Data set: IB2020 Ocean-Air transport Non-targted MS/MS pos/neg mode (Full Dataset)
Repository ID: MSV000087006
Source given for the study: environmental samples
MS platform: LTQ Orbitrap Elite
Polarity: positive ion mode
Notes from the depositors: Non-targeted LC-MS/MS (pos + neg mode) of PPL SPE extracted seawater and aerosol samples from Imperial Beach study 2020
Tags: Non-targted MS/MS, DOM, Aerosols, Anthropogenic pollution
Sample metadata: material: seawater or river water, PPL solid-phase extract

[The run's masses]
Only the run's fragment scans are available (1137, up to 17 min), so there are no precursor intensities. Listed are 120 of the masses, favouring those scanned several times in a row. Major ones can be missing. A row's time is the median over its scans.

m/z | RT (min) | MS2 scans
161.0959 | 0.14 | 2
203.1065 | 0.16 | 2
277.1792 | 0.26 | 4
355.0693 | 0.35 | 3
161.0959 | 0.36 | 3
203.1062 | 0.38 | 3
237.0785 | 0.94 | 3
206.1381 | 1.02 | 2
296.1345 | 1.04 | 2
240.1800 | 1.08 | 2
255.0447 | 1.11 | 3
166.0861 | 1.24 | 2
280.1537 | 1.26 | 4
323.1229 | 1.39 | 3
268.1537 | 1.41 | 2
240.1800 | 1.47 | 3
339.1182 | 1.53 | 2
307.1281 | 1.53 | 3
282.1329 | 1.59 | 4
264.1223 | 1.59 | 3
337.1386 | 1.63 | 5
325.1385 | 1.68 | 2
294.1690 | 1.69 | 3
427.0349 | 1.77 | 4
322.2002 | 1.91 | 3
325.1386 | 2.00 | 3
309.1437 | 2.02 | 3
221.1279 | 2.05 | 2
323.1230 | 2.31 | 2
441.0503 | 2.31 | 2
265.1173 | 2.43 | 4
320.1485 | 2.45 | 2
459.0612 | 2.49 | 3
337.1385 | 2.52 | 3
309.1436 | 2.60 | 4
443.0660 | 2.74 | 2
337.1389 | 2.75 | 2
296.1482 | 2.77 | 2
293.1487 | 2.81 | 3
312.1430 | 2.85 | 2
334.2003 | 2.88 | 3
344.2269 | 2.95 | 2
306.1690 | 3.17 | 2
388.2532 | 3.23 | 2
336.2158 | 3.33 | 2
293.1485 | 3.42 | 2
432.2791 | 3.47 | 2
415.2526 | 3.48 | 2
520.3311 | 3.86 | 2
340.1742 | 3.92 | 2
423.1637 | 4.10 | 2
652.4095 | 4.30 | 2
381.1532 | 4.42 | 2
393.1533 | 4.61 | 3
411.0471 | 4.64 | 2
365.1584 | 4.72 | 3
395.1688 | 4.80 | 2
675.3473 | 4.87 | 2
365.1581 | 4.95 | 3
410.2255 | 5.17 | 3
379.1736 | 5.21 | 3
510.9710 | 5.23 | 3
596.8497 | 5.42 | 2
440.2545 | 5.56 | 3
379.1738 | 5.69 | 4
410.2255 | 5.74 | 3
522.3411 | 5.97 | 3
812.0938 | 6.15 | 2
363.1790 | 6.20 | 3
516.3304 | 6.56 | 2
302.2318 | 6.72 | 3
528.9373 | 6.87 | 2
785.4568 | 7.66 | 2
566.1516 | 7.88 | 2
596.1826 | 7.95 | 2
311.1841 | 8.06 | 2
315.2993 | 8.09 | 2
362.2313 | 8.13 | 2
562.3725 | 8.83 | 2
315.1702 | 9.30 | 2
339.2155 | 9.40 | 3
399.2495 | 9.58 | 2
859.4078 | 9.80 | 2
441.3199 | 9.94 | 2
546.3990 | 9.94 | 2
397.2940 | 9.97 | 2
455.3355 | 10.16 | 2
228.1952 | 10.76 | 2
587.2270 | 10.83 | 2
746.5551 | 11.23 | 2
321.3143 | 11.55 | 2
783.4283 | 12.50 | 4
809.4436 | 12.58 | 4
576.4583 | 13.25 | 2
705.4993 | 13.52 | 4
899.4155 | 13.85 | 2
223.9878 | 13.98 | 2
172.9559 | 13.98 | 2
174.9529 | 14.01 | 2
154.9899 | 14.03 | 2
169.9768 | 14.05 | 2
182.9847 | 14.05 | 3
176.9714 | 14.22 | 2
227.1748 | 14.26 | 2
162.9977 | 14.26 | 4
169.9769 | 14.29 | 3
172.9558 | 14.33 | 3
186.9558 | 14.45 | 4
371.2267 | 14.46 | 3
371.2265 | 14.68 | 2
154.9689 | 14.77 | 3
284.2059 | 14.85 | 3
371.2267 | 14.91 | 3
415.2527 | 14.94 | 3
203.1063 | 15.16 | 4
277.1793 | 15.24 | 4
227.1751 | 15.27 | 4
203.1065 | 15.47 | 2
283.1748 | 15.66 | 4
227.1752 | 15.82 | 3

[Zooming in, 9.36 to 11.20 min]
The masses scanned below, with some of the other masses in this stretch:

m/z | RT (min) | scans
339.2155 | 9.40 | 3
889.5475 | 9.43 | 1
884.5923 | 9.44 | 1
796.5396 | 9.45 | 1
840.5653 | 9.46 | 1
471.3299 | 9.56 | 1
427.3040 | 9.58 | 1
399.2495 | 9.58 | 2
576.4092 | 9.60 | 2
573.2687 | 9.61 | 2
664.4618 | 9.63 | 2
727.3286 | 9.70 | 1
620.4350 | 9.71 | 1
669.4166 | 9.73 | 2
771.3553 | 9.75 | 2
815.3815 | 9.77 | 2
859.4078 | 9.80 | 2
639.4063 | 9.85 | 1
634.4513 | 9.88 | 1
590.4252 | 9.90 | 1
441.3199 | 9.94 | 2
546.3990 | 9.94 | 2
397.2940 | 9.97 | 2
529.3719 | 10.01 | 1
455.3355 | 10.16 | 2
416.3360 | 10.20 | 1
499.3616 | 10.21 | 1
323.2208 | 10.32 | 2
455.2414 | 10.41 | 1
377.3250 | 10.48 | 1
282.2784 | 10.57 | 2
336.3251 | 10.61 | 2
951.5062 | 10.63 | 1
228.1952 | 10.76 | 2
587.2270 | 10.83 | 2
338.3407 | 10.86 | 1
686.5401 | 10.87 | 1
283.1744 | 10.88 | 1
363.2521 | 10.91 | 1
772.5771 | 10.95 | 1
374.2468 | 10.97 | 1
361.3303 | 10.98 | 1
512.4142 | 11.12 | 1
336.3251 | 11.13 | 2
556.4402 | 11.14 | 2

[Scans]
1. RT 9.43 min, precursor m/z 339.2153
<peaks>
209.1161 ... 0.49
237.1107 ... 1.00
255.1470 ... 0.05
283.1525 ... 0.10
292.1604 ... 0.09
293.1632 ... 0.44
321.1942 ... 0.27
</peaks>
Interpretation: Ion C19H31O5+, likely [M+H]+ of C19H30O5; structure open. A better scan would help confirm this. Confidence 0.78.
Fragment ions: 209.1161 C12H17O3+; 237.1107 C13H17O4+; 283.1525 C15H23O5+ loss of C4H8
Structure candidates for C19H30O5 [M+H]+, most likely first: COCC1C(=O)OC1CCCCC(C)CC(C)=CC(C)=CC(=O)O 0.07; COC(=O)C=C(C)C=C(C)CC(C)CCCCC1OC(=O)C1CO 0.06; other 0.87

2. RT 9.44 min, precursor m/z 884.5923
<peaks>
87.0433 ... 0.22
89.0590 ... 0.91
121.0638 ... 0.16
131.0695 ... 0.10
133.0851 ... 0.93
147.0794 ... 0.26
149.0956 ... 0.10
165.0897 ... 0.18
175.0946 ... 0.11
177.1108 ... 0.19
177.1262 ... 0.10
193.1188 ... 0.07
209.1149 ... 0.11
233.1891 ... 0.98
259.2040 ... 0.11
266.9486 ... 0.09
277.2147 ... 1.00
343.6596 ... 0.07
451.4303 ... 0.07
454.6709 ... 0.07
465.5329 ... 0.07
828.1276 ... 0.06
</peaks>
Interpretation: Tentatively CC(C)(C)CC(C)(C)c1ccc(OCCOCCOCCOCCOCCOCCOCCOCCOCCOCCOCCOCCOCCOCCOCCO)cc1 (C44H82O16, [M+NH4]+). Confidence 0.53.
Fragment ions: 87.0433 C4H7O2+; 89.0590 C4H9O2+; 121.0638 C8H9O+; 131.0695 C6H11O3+; 133.0851 C6H13O3+; 147.0794 C10H11O+; 149.0956 C10H13O+; 165.0897 C10H13O2+; 175.0946 C8H15O4+; 177.1108 C8H17O4+; 177.1262 C12H17O+; 209.1149 C12H17O3+; 233.1891 C16H25O+; 259.2040 C18H27O+; 277.2147 C18H29O2+
Structure candidates for C44H82O16 [M+NH4]+, most likely first: CC(C)(C)CC(C)(C)c1ccc(OCCOCCOCCOCCOCCOCCOCCOCCOCCOCCOCCOCCOCCOCCOCCO)cc1 0.53; other 0.47

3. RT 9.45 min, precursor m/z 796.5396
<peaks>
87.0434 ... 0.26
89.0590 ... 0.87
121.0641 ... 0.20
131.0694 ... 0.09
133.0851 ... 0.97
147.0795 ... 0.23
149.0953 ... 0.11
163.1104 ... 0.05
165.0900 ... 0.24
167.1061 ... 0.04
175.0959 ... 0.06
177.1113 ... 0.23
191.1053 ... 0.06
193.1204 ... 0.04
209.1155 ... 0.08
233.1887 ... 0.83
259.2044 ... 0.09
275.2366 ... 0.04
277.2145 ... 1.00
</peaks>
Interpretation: Ion C40H78NO14+, likely [M+NH4]+ of C40H74O14; structure open. Confidence 0.90.
Fragment ions: 87.0434 C4H7O2+; 89.0590 C4H9O2+; 121.0641 C8H9O+; 131.0694 C6H11O3+; 133.0851 C6H13O3+; 147.0795 C10H11O+; 149.0953 C10H13O+; 163.1104 C11H15O+; 165.0900 C10H13O2+; 167.1061 C10H15O2+; 175.0959 C8H15O4+; 177.1113 C8H17O4+; 191.1053 C12H15O2+; 193.1204 C12H17O2+; 209.1155 C12H17O3+; 233.1887 C16H25O+; 259.2044 C18H27O+; 277.2145 C18H29O2+
Structure candidates for C40H74O14 [M+NH4]+, most likely first: Triton X-100.13, CC(C)(C)CC(C)(C)c1ccc(OCCOCCOCCOCCOCCOCCOCCOCCOCCOCCOCCOCCOCCO)cc1 0.46; CCCCCCCCc1ccc(OCCOCCOCCOCCOCCOCCOCCOCCOCCOCCOCCOCCOCCO)cc1 0.13; other 0.41

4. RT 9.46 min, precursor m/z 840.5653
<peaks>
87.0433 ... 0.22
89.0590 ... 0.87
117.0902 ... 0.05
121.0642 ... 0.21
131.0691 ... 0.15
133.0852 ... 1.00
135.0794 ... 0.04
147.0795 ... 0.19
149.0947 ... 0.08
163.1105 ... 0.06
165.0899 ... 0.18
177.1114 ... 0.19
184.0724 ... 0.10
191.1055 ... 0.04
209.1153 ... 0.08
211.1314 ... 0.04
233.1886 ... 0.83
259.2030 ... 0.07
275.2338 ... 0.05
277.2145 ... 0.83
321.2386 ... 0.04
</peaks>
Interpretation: Ion C42H82NO15+, likely [M+NH4]+ of C42H78O15; structure open. Confidence 0.72.
Fragment ions: 87.0433 C4H7O2+; 89.0590 C4H9O2+; 117.0902 C6H13O2+; 121.0642 C8H9O+; 131.0691 C6H11O3+; 133.0852 C6H13O3+; 135.0794 C9H11O+; 147.0795 C10H11O+; 149.0947 C10H13O+; 163.1105 C11H15O+; 165.0899 C10H13O2+; 177.1114 C8H17O4+; 191.1055 C12H15O2+; 209.1153 C12H17O3+; 211.1314 C12H19O3+; 233.1886 C16H25O+; 259.2030 C18H27O+; 277.2145 C18H29O2+

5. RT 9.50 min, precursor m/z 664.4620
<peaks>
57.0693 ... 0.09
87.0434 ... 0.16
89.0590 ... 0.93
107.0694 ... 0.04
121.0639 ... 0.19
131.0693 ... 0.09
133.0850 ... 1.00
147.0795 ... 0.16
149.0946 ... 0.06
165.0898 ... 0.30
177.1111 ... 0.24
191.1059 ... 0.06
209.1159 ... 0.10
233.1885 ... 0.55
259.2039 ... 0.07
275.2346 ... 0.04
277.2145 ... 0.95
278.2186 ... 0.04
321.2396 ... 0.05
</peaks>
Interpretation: Level 3: related to the [M+NH4]+ ion of Nonoxynol-9, CCCCCCCCCc1ccc(OCCOCCOCCOCCOCCOCCOCCOCCOCCO)cc1, with +CH2O (+30.0106 Da). That gives C34H62O11 ([M+NH4]+). The scaffold is a hypothesis.
Fragment ions: 57.0693 C4H9+; 87.0434 C4H7O2+; 89.0590 C4H9O2+; 107.0694 C4H11O3+; 121.0639 C8H9O+; 131.0693 C6H11O3+; 133.0850 C6H13O3+; 147.0795 C10H11O+; 149.0946 C10H13O+; 165.0898 C10H13O2+; 177.1111 C8H17O4+; 191.1059 C12H15O2+; 209.1159 C12H17O3+; 277.2145 C18H29O2+; 321.2396 C20H33O3+

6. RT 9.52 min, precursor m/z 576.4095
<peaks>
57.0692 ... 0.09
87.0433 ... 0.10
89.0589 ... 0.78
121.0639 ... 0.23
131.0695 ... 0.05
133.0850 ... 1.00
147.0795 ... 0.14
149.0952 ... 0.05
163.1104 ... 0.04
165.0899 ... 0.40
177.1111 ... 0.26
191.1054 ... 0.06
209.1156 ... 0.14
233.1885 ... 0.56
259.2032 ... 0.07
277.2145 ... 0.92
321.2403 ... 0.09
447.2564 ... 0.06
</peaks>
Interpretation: Tentatively Anapoe-X-114, CC(C)(C)CC(C)(C)c1ccc(OCCOCCOCCOCCOCCOCCOCCOCCO)cc1 (C30H54O9, [M+NH4]+). Confidence 0.53.
Fragment ions: 57.0692 C4H9+; 87.0433 C4H7O2+; 89.0589 C4H9O2+; 121.0639 C8H9O+; 131.0695 C6H11O3+; 133.0850 C6H13O3+; 147.0795 C10H11O+; 149.0952 C10H13O+; 163.1104 C11H15O+; 165.0899 C10H13O2+; 177.1111 C8H17O4+; 191.1054 C12H15O2+; 209.1156 C12H17O3+; 233.1885 C16H25O+; 259.2032 C18H27O+; 277.2145 C18H29O2+; 447.2564 C22H39O9+
Structure candidates for C30H54O9 [M+NH4]+, most likely first: Anapoe-X-114, CC(C)(C)CC(C)(C)c1ccc(OCCOCCOCCOCCOCCOCCOCCOCCO)cc1 0.53; CCCCCCCCc1ccc(OCCOCCOCCOCCOCCOCCOCCOCCO)cc1 0.11; other 0.36

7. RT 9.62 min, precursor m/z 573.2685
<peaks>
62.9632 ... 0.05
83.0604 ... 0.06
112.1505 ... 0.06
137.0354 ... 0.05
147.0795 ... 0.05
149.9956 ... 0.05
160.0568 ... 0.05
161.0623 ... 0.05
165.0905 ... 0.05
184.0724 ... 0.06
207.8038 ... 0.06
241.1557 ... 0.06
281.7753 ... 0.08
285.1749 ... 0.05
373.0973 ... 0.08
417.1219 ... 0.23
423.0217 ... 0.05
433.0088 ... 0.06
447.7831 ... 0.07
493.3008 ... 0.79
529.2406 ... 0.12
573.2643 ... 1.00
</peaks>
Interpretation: Mass differences fit HPO3 to 493.3008. Small ions: 165.0905 C10H13O2+, 83.0604 C4H7N2+. No formula scored well. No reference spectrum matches.

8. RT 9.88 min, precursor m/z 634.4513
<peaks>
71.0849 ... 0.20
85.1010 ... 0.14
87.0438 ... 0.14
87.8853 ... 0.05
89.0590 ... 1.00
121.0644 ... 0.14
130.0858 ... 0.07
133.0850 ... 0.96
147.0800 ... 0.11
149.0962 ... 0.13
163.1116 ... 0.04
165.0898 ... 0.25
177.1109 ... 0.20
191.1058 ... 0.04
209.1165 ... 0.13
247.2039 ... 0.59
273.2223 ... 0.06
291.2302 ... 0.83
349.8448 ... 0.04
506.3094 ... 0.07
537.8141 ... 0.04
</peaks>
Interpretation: The ion is C33H64NO10+. Confidence 1.00.
Fragment ions: 71.0849 C5H11+; 85.1010 C6H13+; 87.0438 C4H7O2+; 89.0590 C4H9O2+; 121.0644 C8H9O+; 133.0850 C6H13O3+; 147.0800 C10H11O+; 163.1116 C11H15O+; 165.0898 C10H13O2+; 177.1109 C8H17O4+; 191.1058 C12H15O2+; 209.1165 C12H17O3+; 247.2039 C17H27O+; 291.2302 C19H31O2+

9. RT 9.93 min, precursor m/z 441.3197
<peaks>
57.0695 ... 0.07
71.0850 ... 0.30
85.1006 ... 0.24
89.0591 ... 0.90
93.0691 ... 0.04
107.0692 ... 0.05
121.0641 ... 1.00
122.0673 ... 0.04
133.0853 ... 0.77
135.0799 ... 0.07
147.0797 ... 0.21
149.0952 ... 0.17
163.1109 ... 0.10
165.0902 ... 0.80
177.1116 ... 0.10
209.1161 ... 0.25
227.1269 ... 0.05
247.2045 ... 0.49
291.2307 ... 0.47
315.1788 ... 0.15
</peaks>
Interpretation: Tentatively CCCCCCCCCc1ccc(OCCOCCOCCOCCOCCO)cc1 or a related isomer (C25H44O6, [M+H]+). Confidence 0.52.
Fragment ions: 57.0695 C4H9+; 71.0850 C5H11+; 85.1006 C6H13+; 93.0691 C7H9+; 107.0692 C4H11O3+; 121.0641 C8H9O+; 135.0799 C9H11O+; 147.0797 C10H11O+; 149.0952 C10H13O+; 163.1109 C11H15O+; 165.0902 C10H13O2+; 209.1161 C12H17O3+; 227.1269 C12H19O4+; 247.2045 C17H27O+; 291.2307 C19H31O2+; 315.1788 C16H27O6+
Structure candidates for C25H44O6 [M+H]+, most likely first: CCCCCCCCCc1ccc(OCCOCCOCCOCCOCCO)cc1 0.28; CCCCCCC(C)(C)c1ccc(OCCOCCOCCOCCOCCO)cc1 0.14; other 0.58

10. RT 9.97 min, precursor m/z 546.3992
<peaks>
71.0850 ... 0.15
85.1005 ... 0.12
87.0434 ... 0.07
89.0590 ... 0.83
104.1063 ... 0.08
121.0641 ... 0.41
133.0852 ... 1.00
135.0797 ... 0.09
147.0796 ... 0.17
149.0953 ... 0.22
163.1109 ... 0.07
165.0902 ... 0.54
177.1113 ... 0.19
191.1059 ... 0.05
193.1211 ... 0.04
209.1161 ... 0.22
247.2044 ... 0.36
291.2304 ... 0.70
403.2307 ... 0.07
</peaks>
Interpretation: Tentatively CCCCCCCCCc1ccc(OCCOCCOCCOCCOCCOCCOCCO)cc1 or a related isomer (C29H52O8, [M+NH4]+). Confidence 0.52. Class: Benzene and substituted derivatives.
Fragment ions: 71.0850 C5H11+; 85.1005 C6H13+; 87.0434 C4H7O2+; 121.0641 C8H9O+; 135.0797 C9H11O+; 147.0796 C10H11O+; 149.0953 C10H13O+; 163.1109 C11H15O+; 165.0902 C10H13O2+; 191.1059 C12H15O2+; 193.1211 C12H17O2+; 209.1161 C12H17O3+; 247.2044 C17H27O+; 291.2304 C19H31O2+; 403.2307 C20H35O8+
Structure candidates for C29H52O8 [M+NH4]+, most likely first: CCCCCCCCCc1ccc(OCCOCCOCCOCCOCCOCCOCCO)cc1 0.22; CCCCCCC(C)(C)c1ccc(OCCOCCOCCOCCOCCOCCOCCO)cc1 0.18; other 0.60

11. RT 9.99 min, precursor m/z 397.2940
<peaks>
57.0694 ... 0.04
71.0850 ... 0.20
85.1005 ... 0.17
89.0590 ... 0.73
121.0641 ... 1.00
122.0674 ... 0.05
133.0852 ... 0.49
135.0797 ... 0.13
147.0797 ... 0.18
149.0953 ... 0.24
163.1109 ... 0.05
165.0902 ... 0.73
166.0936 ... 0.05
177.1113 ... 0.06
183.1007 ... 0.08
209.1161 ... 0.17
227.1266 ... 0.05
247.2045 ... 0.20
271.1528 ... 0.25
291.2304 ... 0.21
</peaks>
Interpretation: Ion C23H41O5+, likely [M+H]+ of C23H40O5; structure open. Confidence 0.97.
Fragment ions: 57.0694 C4H9+; 71.0850 C5H11+; 85.1005 C6H13+; 121.0641 C8H9O+; 135.0797 C9H11O+; 147.0797 C10H11O+; 149.0953 C10H13O+; 163.1109 C11H15O+; 165.0902 C10H13O2+; 183.1007 C10H15O3+; 209.1161 C12H17O3+; 227.1266 C12H19O4+; 247.2045 C17H27O+; 271.1528 C14H23O5+; 291.2304 C19H31O2+
Structure candidates for C23H40O5 [M+H]+, most likely first: CCCCCCC(C)(C)c1ccc(OCCOCCOCCOCCO)cc1 0.17; nonoxynol 4, CCCCCCCCCc1ccc(OCCOCCOCCOCCO)cc1 0.15; other 0.68

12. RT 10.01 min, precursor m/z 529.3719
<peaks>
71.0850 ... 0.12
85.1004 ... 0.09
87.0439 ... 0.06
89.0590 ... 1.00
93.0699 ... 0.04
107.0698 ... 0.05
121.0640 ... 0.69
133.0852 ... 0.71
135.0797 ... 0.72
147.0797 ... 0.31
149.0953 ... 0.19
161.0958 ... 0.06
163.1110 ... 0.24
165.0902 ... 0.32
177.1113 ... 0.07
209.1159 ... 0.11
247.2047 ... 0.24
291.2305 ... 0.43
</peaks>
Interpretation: Comes out with scan 10, and together they fit one molecule, C29H52O8, as [M+NH4]+ there and [M+H]+ here. Tentatively CCCCCCCCCc1ccc(OCCOCCOCCOCCOCCOCCOCCO)cc1 or a related isomer (C29H52O8, [M+H]+). Confidence 0.52. Class: Phenol ethers.
Fragment ions: 71.0850 C5H11+; 85.1004 C6H13+; 87.0439 C4H7O2+; 93.0699 C7H9+; 107.0698 C4H11O3+; 121.0640 C8H9O+; 135.0797 C9H11O+; 147.0797 C10H11O+; 149.0953 C10H13O+; 161.0958 C11H13O+; 163.1110 C11H15O+; 165.0902 C10H13O2+; 209.1159 C12H17O3+; 247.2047 C17H27O+; 291.2305 C19H31O2+
Structure candidates for C29H52O8 [M+H]+, most likely first: CCCCCCCCCc1ccc(OCCOCCOCCOCCOCCOCCOCCO)cc1 0.43; CCCCCCC(C)(C)c1ccc(OCCOCCOCCOCCOCCOCCOCCO)cc1 0.05; CCCCCCCCCc1ccccc1OCCOCCOCCOCCOCCOCCOCCO 0.03; other 0.49

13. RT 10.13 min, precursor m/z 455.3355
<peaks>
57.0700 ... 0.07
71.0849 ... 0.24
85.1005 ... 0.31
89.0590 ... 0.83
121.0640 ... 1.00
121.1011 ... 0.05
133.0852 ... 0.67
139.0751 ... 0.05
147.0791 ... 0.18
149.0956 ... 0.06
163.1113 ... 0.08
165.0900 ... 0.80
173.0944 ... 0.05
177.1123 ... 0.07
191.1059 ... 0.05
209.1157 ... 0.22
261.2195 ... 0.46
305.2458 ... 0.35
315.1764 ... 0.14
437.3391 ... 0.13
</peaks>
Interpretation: Ion C26H47O6+, likely [M+H]+ of C26H46O6; structure open. Confidence 0.96.
Fragment ions: 57.0700 C4H9+; 71.0849 C5H11+; 85.1005 C6H13+; 121.0640 C8H9O+; 121.1011 C9H13+; 139.0751 C8H11O2+; 147.0791 C10H11O+; 149.0956 C10H13O+; 163.1113 C11H15O+; 165.0900 C10H13O2+; 173.0944 C12H13O+; 191.1059 C12H15O2+; 209.1157 C12H17O3+; 261.2195 C18H29O+; 305.2458 C20H33O2+

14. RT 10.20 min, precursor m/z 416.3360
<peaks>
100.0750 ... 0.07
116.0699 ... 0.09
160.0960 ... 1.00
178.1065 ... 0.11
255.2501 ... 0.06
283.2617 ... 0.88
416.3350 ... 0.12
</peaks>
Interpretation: The ion is C23H46NO5+. Confidence 1.00.
Fragment ions: 100.0750 C5H10NO+; 116.0699 C5H10NO2+; 160.0960 C7H14NO3+; 178.1065 C7H16NO4+; 283.2617 C18H35O2+; 416.3350 C23H46NO5+ precursor

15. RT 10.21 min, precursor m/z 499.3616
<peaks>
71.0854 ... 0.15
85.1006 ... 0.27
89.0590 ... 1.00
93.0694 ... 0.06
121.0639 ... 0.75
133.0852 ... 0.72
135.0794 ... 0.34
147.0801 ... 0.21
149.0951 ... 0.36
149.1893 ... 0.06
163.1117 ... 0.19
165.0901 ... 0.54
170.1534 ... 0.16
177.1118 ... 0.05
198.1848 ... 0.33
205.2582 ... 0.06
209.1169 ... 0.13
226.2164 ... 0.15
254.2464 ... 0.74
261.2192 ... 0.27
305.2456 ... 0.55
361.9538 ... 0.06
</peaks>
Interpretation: Ion C28H51O7+, likely [M+H]+ of C28H50O7; structure open. Confidence 0.81. Class: Phenol ethers.
Fragment ions: 71.0854 C5H11+; 85.1006 C6H13+; 93.0694 C7H9+; 121.0639 C8H9O+; 135.0794 C9H11O+; 147.0801 C10H11O+; 149.0951 C10H13O+; 165.0901 C10H13O2+; 261.2192 C18H29O+; 305.2456 C20H33O2+
Structure candidates for C28H50O7 [M+H]+, most likely first: CCCCCCCCCCc1ccc(OCCOCCOCCOCCOCCOCCO)cc1 0.29; other 0.71

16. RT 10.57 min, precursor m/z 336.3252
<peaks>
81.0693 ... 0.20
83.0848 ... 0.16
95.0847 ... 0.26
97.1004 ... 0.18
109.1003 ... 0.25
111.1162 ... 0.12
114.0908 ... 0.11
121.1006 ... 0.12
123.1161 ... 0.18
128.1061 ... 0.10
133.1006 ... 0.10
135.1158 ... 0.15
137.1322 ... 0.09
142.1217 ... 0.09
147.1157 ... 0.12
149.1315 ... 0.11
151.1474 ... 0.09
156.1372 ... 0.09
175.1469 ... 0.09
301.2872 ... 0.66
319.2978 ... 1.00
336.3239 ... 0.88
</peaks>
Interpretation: Tentatively the lipid FA 22:2 amide (C22H41NO, [M+H]+). Confidence 0.62.
Fragment ions: 81.0693 C6H9+; 83.0848 C6H11+; 95.0847 C7H11+; 97.1004 C7H13+; 109.1003 C8H13+; 111.1162 C8H15+; 114.0908 C6H12NO+; 121.1006 C9H13+; 123.1161 C9H15+; 128.1061 C7H14NO+; 133.1006 C10H13+; 135.1158 C10H15+; 137.1322 C10H17+; 142.1217 C8H16NO+; 147.1157 C11H15+; 149.1315 C11H17+; 151.1474 C11H19+; 156.1372 C9H18NO+; 175.1469 C13H19+; 301.2872 C22H37+ loss of H2O + NH3; 319.2978 C22H39O+ loss of NH3; 336.3239 C22H42NO+ precursor

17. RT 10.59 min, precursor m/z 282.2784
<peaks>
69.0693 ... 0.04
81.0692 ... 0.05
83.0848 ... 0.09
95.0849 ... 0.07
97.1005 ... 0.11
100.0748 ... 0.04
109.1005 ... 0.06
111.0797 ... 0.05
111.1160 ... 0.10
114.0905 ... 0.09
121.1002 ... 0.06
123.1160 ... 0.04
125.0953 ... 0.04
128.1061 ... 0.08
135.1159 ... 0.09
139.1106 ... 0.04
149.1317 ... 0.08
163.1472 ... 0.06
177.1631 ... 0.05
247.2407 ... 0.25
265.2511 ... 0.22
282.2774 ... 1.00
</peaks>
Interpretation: Tentatively the lipid FA 18:1 amide (C18H35NO, [M+H]+). Confidence 0.52.
Fragment ions: 69.0693 C5H9+; 81.0692 C6H9+; 83.0848 C6H11+; 95.0849 C7H11+; 97.1005 C7H13+; 100.0748 C5H10NO+; 109.1005 C8H13+; 111.0797 C7H11O+; 111.1160 C8H15+; 114.0905 C6H12NO+; 121.1002 C9H13+; 123.1160 C9H15+; 125.0953 C8H13O+; 128.1061 C7H14NO+; 135.1159 C10H15+; 139.1106 C9H15O+; 149.1317 C11H17+; 247.2407 C18H31+ loss of H2O + NH3; 265.2511 C18H33O+ loss of NH3; 282.2774 C18H36NO+ precursor

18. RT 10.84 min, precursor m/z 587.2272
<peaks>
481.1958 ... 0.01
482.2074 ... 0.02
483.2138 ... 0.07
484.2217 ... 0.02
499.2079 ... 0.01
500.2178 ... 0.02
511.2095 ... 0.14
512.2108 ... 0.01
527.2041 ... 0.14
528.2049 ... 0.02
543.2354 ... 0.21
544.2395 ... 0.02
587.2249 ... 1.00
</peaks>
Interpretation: Best ion formula, uncertain: C35H31N4O5+. A better scan would help confirm this. Confidence 0.73.
Fragment ions: 482.2074 C34H28NO2+; 499.2079 C32H27N4O2+ loss of C3H4O3; 500.2178 C34H30NO3+ loss of CHN3O2; 511.2095 C33H27N4O2+ loss of C2H4O3; 527.2041 C33H27N4O3+ loss of C2H4O2; 543.2354 C34H31N4O3+ loss of CO2; 587.2249 C35H31N4O5+ precursor
Structure candidates for C35H30N4O5 [M+H]+, most likely first: C=CC1=C(C)c2cc3[nH]c(c(C=CC(=O)O)c3C)c3c4nc(cc5[nH]c(cc1n2)c(C)c5C=C)C(C)=C4C(=O)C3C(=O)OC 0.27; other 0.73

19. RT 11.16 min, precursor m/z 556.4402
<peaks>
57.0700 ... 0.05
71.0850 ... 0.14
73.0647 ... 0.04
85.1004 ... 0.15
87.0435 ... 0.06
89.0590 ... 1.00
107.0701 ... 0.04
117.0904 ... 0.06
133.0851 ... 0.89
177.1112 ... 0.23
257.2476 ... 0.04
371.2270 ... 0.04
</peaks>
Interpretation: Tentatively Octaethylene glycol monododecyl ether, CCCCCCCCCCCCOCCOCCOCCOCCOCCOCCOCCOCCO or a related isomer (C28H58O9, [M+NH4]+). Confidence 0.57. Class: Organooxygen compounds.
Fragment ions: 57.0700 C4H9+; 71.0850 C5H11+; 73.0647 C4H9O+; 85.1004 C6H13+; 87.0435 C4H7O2+; 89.0590 C4H9O2+; 107.0701 C4H11O3+; 117.0904 C6H13O2+; 133.0851 C6H13O3+; 177.1112 C8H17O4+

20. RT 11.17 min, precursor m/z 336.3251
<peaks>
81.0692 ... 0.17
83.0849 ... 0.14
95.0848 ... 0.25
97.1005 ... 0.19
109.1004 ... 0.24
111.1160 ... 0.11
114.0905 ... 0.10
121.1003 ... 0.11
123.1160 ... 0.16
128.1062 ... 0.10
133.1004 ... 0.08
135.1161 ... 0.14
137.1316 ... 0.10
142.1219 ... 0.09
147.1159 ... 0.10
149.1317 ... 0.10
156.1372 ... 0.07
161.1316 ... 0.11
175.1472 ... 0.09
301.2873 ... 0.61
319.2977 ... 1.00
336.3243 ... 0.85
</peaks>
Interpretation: Tentatively the lipid FA 22:2 amide (C22H41NO, [M+H]+). Confidence 0.63.
Fragment ions: 81.0692 C6H9+; 83.0849 C6H11+; 95.0848 C7H11+; 97.1005 C7H13+; 109.1004 C8H13+; 111.1160 C8H15+; 114.0905 C6H12NO+; 121.1003 C9H13+; 123.1160 C9H15+; 128.1062 C7H14NO+; 133.1004 C10H13+; 135.1161 C10H15+; 137.1316 C10H17+; 142.1219 C8H16NO+; 147.1159 C11H15+; 149.1317 C11H17+; 156.1372 C9H18NO+; 161.1316 C12H17+; 175.1472 C13H19+; 301.2873 C22H37+ loss of H2O + NH3; 319.2977 C22H39O+ loss of NH3; 336.3243 C22H42NO+ precursor

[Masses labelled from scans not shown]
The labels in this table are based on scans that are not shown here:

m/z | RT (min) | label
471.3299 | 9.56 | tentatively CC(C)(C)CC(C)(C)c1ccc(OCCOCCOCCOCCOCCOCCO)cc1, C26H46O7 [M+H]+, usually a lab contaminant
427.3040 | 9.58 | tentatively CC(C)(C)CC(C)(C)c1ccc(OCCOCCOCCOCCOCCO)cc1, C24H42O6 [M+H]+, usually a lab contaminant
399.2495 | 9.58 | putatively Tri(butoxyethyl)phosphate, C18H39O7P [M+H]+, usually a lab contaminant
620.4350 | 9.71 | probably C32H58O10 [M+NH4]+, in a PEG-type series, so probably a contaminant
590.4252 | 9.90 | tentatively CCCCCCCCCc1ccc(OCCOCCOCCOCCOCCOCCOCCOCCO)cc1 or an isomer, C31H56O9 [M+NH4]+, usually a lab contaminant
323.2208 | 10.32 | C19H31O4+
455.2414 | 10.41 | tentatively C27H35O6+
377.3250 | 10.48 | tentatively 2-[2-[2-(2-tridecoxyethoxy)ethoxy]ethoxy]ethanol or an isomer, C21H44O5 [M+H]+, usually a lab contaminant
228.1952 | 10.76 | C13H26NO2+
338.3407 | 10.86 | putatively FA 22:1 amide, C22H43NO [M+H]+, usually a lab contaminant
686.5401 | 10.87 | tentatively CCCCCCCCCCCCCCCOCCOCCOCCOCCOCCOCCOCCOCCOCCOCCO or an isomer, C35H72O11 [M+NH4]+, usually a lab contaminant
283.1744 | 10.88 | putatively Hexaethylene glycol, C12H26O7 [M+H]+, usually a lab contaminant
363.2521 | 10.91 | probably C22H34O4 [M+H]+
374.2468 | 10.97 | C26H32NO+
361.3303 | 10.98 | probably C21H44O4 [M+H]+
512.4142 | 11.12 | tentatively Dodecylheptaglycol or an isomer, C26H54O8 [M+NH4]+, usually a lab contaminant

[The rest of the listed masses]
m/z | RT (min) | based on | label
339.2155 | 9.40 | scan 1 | probably C19H30O5 [M+H]+
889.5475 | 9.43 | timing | probably [M+Na]+ of the molecule that gives 884.5923 (C44H82O16), usually a lab contaminant
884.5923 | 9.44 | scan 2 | tentatively CC(C)(C)CC(C)(C)c1ccc(OCCOCCOCCOCCOCCOCCOCCOCCOCCOCCOCCOCCOCCOCCOCCO)cc1, C44H82O16 [M+NH4]+, usually a lab contaminant
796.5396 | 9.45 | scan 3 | probably C40H74O14 [M+NH4]+
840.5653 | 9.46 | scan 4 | probably C42H78O15 [M+NH4]+
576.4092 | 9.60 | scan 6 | tentatively Anapoe-X-114, C30H54O9 [M+NH4]+, usually a lab contaminant
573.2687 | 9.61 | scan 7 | unknown
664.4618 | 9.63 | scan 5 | probably C34H62O11 [M+NH4]+, in a PEG-type series, so probably a contaminant
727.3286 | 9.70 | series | probably a PEG-type polymer or detergent, in a series 44.026 Da apart in neutral mass
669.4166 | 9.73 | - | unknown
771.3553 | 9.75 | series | probably a PEG-type polymer or detergent, in a series 44.026 Da apart in neutral mass
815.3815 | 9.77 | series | probably a PEG-type polymer or detergent, in a series 44.026 Da apart in neutral mass
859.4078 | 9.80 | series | probably a PEG-type polymer or detergent, in a series 44.026 Da apart in neutral mass
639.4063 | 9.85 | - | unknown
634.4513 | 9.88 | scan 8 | C33H64NO10+, in a PEG-type series, so probably a contaminant
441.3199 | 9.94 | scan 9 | tentatively CCCCCCCCCc1ccc(OCCOCCOCCOCCOCCO)cc1 or an isomer, C25H44O6 [M+H]+, usually a lab contaminant
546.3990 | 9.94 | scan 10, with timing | probably [M+NH4]+ of the molecule that gives 529.3719 (tentatively CCCCCCCCCc1ccc(OCCOCCOCCOCCOCCOCCOCCO)cc1 or an isomer), usually a lab contaminant
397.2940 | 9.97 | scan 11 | probably C23H40O5 [M+H]+
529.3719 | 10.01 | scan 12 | tentatively CCCCCCCCCc1ccc(OCCOCCOCCOCCOCCOCCOCCO)cc1 or an isomer, C29H52O8 [M+H]+, usually a lab contaminant
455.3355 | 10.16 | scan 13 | probably C26H46O6 [M+H]+
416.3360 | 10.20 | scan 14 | C23H46NO5+
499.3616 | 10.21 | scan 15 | probably C28H50O7 [M+H]+
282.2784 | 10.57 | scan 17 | tentatively FA 18:1 amide, C18H35NO [M+H]+, usually a lab contaminant
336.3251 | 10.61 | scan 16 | tentatively FA 22:2 amide, C22H41NO [M+H]+, usually a lab contaminant
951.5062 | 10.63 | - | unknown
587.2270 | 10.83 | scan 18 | tentatively C35H31N4O5+
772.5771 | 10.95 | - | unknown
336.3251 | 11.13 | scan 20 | tentatively FA 22:2 amide, C22H41NO [M+H]+, usually a lab contaminant
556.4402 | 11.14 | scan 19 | tentatively Octaethylene glycol monododecyl ether or an isomer, C28H58O9 [M+NH4]+, usually a lab contaminant

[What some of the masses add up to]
- At 9.44 min, 2 masses probably come from one molecule, tentatively CC(C)(C)CC(C)(C)c1ccc(OCCOCCOCCOCCOCCOCCOCCOCCOCCOCCOCCOCCOCCOCCOCCO)cc1 (C44H82O16), usually a lab contaminant: 884.5923 [M+NH4]+ and 889.5475 [M+Na]+.
- At 10.01 min, 2 masses probably come from one molecule, tentatively CCCCCCCCCc1ccc(OCCOCCOCCOCCOCCOCCOCCO)cc1 or an isomer (C29H52O8), usually a lab contaminant: 529.3719 [M+H]+ and 546.3990 [M+NH4]+.